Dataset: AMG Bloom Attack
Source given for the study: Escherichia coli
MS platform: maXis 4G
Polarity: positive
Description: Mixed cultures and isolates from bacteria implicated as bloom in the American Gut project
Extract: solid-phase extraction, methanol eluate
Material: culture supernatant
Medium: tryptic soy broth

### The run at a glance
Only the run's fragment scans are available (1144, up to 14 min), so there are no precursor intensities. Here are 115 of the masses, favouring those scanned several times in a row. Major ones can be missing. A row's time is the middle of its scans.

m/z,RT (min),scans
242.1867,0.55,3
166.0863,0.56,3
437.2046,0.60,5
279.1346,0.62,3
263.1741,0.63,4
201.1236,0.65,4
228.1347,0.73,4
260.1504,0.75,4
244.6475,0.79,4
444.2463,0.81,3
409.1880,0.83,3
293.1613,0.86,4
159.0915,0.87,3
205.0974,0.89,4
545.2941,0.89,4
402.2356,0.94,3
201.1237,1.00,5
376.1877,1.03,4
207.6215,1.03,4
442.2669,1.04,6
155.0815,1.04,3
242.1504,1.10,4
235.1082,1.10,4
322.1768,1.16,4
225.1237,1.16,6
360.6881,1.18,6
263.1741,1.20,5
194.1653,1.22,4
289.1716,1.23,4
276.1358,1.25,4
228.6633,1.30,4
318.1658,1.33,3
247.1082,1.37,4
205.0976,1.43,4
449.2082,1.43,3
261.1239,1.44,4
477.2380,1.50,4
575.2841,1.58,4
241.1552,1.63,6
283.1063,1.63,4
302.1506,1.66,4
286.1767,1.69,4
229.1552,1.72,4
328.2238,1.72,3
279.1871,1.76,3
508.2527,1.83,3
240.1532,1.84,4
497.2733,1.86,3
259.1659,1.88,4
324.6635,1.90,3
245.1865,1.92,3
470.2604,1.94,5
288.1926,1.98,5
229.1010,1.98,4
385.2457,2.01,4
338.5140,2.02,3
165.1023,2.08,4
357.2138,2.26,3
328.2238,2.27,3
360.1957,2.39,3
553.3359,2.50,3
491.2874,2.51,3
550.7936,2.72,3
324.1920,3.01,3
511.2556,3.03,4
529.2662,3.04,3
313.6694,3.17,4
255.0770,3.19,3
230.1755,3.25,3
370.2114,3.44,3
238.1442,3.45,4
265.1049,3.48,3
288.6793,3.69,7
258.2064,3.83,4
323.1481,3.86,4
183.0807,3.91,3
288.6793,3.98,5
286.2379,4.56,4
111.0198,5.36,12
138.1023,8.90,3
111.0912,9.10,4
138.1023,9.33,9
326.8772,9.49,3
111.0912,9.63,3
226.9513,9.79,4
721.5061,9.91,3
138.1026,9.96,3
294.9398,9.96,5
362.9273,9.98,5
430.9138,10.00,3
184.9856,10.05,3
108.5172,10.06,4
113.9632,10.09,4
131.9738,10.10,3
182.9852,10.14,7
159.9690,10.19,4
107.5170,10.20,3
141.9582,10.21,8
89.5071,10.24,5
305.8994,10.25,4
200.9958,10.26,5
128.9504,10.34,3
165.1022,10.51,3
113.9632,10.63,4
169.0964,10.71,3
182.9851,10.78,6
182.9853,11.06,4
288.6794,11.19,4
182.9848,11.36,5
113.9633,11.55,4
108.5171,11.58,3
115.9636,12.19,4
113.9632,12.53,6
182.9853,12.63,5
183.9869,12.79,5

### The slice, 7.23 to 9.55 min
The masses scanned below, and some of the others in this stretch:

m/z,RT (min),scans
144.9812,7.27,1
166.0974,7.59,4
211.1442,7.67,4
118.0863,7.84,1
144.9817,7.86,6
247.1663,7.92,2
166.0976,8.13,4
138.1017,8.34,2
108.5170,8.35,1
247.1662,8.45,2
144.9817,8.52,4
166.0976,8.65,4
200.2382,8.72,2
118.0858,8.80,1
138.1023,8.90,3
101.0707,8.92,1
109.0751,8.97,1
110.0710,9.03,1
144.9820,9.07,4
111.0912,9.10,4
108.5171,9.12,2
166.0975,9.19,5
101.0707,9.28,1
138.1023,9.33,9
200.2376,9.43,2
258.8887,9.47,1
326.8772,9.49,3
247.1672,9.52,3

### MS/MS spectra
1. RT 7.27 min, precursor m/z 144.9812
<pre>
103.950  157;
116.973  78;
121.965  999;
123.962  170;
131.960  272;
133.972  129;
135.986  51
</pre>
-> Ion formula probably C2H7ClO3P+. A better scan would help confirm this. Much of the strong signal is not assigned to this ion.

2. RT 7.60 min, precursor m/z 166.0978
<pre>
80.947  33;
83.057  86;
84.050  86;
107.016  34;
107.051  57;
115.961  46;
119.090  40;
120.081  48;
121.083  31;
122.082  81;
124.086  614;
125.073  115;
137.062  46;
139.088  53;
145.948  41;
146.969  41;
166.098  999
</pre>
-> C8H12N3O+; most likely C8H11N3O as [M+H]+. No structure assigned. A better scan would help confirm this. Confidence 0.81.
Peaks:
  m/z 166.098 C8H12N3O+ (precursor)
  m/z 124.086 C6H10N3+
  m/z 107.051 C7H7O+

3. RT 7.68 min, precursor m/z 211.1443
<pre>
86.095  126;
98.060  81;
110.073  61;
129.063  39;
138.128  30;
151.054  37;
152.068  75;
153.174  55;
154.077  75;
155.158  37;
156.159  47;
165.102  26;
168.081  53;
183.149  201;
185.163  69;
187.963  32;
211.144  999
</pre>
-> [M+H]+ of C11H18N2O2; a weak lead is Cyclo(proline-leucine), CC(C)CC1NC(=O)C2CCCN2C1=O or something close to it. Confidence 0.63.
Ranked candidates for C11H18N2O2 [M+H]+:
  Cyclo(proline-leucine), CC(C)CC1NC(=O)C2CCCN2C1=O: 0.43
  CCCCC1NC(=O)C2CCCN2C1=O: 0.06
  something else: 0.51
Peaks:
  m/z 211.144 C11H19N2O2+ (precursor)
  m/z 183.149 C10H19N2O+
  m/z 165.102 C9H13N2O+
  m/z 138.128 C9H16N+
  m/z 98.060 C5H8NO+
  m/z 86.095 C5H12N+

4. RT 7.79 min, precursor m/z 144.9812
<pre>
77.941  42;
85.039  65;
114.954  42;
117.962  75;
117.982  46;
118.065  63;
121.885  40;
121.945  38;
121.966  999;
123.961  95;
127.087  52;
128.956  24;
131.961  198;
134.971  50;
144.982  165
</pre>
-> Ion formula probably C2H7ClO3P+. A better scan would help confirm this. Much of the strong signal is not assigned to this ion.

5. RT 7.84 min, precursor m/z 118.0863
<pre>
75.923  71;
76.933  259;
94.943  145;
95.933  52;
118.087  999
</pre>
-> Ion formula C5H12NO2+; adduct and structure open.

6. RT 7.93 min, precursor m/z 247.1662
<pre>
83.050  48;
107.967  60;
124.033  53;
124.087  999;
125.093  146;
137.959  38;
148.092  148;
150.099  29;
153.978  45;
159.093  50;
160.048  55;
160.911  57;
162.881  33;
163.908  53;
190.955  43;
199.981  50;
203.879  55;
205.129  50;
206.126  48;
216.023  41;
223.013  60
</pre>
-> Ion formula probably C12H19N6+. A better scan would help confirm this. Confidence 0.78.
Peaks:
  m/z 159.093 C10H11N2+
  m/z 124.087 C6H10N3+

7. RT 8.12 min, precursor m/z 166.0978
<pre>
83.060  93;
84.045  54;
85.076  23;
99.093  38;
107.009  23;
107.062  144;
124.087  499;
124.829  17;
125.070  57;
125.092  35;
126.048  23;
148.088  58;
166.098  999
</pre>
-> C8H12N3O+; most likely C8H11N3O as [M+H]+. No structure assigned. Confidence 0.88.
Peaks:
  m/z 166.098 C8H12N3O+ (precursor)
  m/z 148.088 C8H10N3+
  m/z 125.070 C6H9N2O+
  m/z 124.087 C6H10N3+
  m/z 107.062 C6H7N2+
  m/z 99.093 C5H11N2+
  m/z 85.076 C4H9N2+
  m/z 84.045 C4H6NO+
  m/z 83.060 C4H7N2+

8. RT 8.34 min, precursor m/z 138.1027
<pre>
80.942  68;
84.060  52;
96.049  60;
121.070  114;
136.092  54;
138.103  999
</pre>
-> Ion formula probably C7H12N3+. A better scan would help confirm this.

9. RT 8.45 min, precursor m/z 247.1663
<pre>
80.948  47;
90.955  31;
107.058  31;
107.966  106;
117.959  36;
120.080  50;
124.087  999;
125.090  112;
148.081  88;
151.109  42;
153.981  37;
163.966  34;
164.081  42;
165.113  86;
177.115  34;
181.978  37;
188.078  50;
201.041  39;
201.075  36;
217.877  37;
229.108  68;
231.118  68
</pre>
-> Ion formula probably C12H19N6+. Confidence 0.79.
Peaks:
  m/z 165.113 C8H13N4+
  m/z 124.087 C6H10N3+
  m/z 120.080 C8H10N+

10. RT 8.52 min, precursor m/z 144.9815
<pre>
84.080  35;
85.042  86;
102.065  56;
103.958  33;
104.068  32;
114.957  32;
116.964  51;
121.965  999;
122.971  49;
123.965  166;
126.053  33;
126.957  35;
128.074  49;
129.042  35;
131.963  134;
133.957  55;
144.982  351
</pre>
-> Reads as inorganic or metal-containing ion. Confidence 0.80.

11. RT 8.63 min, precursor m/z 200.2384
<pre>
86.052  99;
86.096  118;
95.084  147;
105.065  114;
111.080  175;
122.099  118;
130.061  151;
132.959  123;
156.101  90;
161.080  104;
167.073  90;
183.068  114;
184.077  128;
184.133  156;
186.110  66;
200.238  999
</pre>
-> Ion formula probably C13H30N+. A better scan would help confirm this.

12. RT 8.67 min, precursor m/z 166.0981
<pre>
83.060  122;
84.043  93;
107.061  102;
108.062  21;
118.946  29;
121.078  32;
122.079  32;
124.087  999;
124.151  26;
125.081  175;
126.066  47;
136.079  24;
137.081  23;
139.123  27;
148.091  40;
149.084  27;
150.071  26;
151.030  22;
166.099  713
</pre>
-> Losses from the precursor: C2H2O to 124.087. Formula candidates: C8H12N3O+ 0.78. If right, neutral C8H11N3O, [M+H]+. Under C8H12N3O+: peaks explained: 126.066 C5H8N3O+, 124.087 C6H10N3+, 107.061 C6H7N2+, 84.043 C4H6NO+, 83.060 C4H7N2+.

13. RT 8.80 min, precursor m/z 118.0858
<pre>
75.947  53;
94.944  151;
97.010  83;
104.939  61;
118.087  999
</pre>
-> Ion formula probably C5H12NO2+.

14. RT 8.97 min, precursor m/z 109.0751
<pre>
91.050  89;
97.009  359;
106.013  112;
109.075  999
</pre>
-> Ion formula probably C6H9N2+.

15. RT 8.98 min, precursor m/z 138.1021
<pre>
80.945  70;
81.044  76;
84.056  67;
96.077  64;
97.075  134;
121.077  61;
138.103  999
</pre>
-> Ion formula C7H12N3+; adduct and structure open. Confidence 0.96.
Peaks:
  m/z 138.103 C7H12N3+ (precursor)
  m/z 121.077 C7H9N2+
  m/z 97.075 C5H9N2+
  m/z 84.056 C3H6N3+
  m/z 81.044 C4H5N2+

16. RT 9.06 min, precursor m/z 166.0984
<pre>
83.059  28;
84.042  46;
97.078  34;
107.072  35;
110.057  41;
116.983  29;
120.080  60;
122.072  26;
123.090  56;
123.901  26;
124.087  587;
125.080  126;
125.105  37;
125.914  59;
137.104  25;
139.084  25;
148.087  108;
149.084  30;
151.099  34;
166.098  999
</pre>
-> C8H12N3O+; most likely C8H11N3O as [M+H]+. No structure assigned. A better scan would help confirm this. Confidence 0.81.
Ranked candidates for C8H11N3O [M+H]+:
  N-(2,5-dimethylpyrimidin-4-yl)acetamide, CC(=O)Nc1nc(C)ncc1C (in silico): 0.07
  CC(=O)Nc1cnc(C)nc1C (in silico): 0.03
  CC(=O)Nc1nc(C)cnc1C (in silico): 0.03
  something else: 0.87
Peaks:
  m/z 166.098 C8H12N3O+ (precursor)
  m/z 148.087 C8H10N3+
  m/z 124.087 C6H10N3+
  m/z 123.090 C7H11N2+
  m/z 122.072 C6H8N3+
  m/z 83.059 C4H7N2+

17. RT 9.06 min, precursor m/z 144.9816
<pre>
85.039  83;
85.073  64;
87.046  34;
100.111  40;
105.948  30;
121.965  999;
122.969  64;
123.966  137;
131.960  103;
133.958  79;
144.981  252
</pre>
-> Reads as inorganic or metal-containing ion. Confidence 0.80.

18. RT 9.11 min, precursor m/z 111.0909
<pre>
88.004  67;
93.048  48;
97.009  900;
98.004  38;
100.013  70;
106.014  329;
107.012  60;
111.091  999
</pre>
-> Ion formula probably C6H11N2+.

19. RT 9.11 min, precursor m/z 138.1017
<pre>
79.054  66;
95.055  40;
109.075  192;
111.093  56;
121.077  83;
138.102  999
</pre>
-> C7H12N3+; most likely C7H11N3 as [M+H]+. No structure assigned. Confidence 0.92.
Ranked candidates for C7H11N3 [M+H]+:
  3,5,6,7,8,8a-hexahydropyrido[3,4-d]pyrimidine, C1=NC2CNCCC2=CN1: 0.09
  1,2-diazabicyclo[3.2.1]octane-6-carbonitrile, N#CC1CN2CC1CCN2: 0.04
  4-methyl-4,5,6,7-tetrahydro-1H-imidazo[4,5-c]pyridine, CC1NCCc2[nH]cnc21: 0.04
  something else: 0.83
Peaks:
  m/z 138.102 C7H12N3+ (precursor)
  m/z 121.077 C7H9N2+
  m/z 111.093 C6H11N2+
  m/z 109.075 C6H9N2+
  m/z 79.054 C6H7+

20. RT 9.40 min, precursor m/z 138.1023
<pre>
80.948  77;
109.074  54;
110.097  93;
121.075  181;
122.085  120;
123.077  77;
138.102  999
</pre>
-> Ion formula C7H12N3+; adduct and structure open. Confidence 0.95.
Peaks:
  m/z 138.102 C7H12N3+ (precursor)
  m/z 121.075 C7H9N2+

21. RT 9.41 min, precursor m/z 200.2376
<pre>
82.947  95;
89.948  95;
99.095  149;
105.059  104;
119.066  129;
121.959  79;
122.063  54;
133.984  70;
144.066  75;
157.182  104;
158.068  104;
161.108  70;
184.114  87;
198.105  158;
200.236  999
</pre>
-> Ion formula probably C13H30N+. A better scan would help confirm this.

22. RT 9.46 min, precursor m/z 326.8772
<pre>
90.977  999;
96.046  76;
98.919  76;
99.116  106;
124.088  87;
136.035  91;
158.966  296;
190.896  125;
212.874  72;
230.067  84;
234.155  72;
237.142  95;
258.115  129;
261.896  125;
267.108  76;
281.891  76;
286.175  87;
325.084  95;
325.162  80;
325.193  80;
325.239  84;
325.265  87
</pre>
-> Likely salt cluster ion: C2H6O6Cl2Na4K+. A better scan would help confirm this. Confidence 0.95.

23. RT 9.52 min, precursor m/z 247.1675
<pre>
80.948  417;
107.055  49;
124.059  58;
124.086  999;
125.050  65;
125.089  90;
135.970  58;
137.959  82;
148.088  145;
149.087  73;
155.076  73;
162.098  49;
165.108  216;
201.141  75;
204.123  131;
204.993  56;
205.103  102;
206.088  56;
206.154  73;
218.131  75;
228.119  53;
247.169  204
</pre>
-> Ion formula C12H19N6+; adduct and structure open. A better scan would help confirm this. Confidence 0.97.
Peaks:
  m/z 247.169 C12H19N6+ (precursor)
  m/z 204.123 C10H14N5+
  m/z 148.088 C8H10N3+
  m/z 124.086 C6H10N3+

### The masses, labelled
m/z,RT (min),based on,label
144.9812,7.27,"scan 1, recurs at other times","tentatively C2H7ClO3P+ (the spectrum may be mixed) (perhaps background, or a peak's tail)"
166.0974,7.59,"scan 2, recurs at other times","probably C8H11N3O [M+H]+ (perhaps background, or a peak's tail)"
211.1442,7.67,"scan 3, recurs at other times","tentatively Cyclo(proline-leucine) or an isomer, C11H18N2O2 [M+H]+ (perhaps background, or a peak's tail)"
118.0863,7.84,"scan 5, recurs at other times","probably C5H12NO2+ (perhaps background, or a peak's tail)"
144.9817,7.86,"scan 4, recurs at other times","tentatively C2H7ClO3P+ (the spectrum may be mixed) (perhaps background, or a peak's tail)"
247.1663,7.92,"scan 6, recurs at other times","tentatively C12H19N6+ (perhaps background, or a peak's tail)"
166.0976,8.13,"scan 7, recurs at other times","probably C8H11N3O [M+H]+ (perhaps background, or a peak's tail)"
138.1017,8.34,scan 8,tentatively C7H12N3+
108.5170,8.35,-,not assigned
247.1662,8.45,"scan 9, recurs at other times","tentatively C12H19N6+ (perhaps background, or a peak's tail)"
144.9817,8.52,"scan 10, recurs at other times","probably an inorganic or metal-containing ion (perhaps background, or a peak's tail)"
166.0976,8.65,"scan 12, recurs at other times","not assigned (perhaps background, or a peak's tail)"
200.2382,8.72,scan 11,tentatively C13H30N+
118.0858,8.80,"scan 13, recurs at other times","tentatively C5H12NO2+ (perhaps background, or a peak's tail)"
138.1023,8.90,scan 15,C7H12N3+
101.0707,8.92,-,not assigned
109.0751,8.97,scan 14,tentatively C6H9N2+
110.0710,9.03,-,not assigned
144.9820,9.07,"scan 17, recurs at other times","probably an inorganic or metal-containing ion (perhaps background, or a peak's tail)"
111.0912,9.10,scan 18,tentatively C6H11N2+
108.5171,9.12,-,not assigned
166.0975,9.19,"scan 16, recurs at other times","probably C8H11N3O [M+H]+ (perhaps background, or a peak's tail)"
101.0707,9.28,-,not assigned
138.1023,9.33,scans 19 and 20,probably C7H11N3 [M+H]+
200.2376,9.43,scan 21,tentatively C13H30N+
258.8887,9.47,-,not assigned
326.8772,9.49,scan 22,probably a salt cluster ion
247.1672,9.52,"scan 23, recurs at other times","probably C12H19N6+ (perhaps background, or a peak's tail)"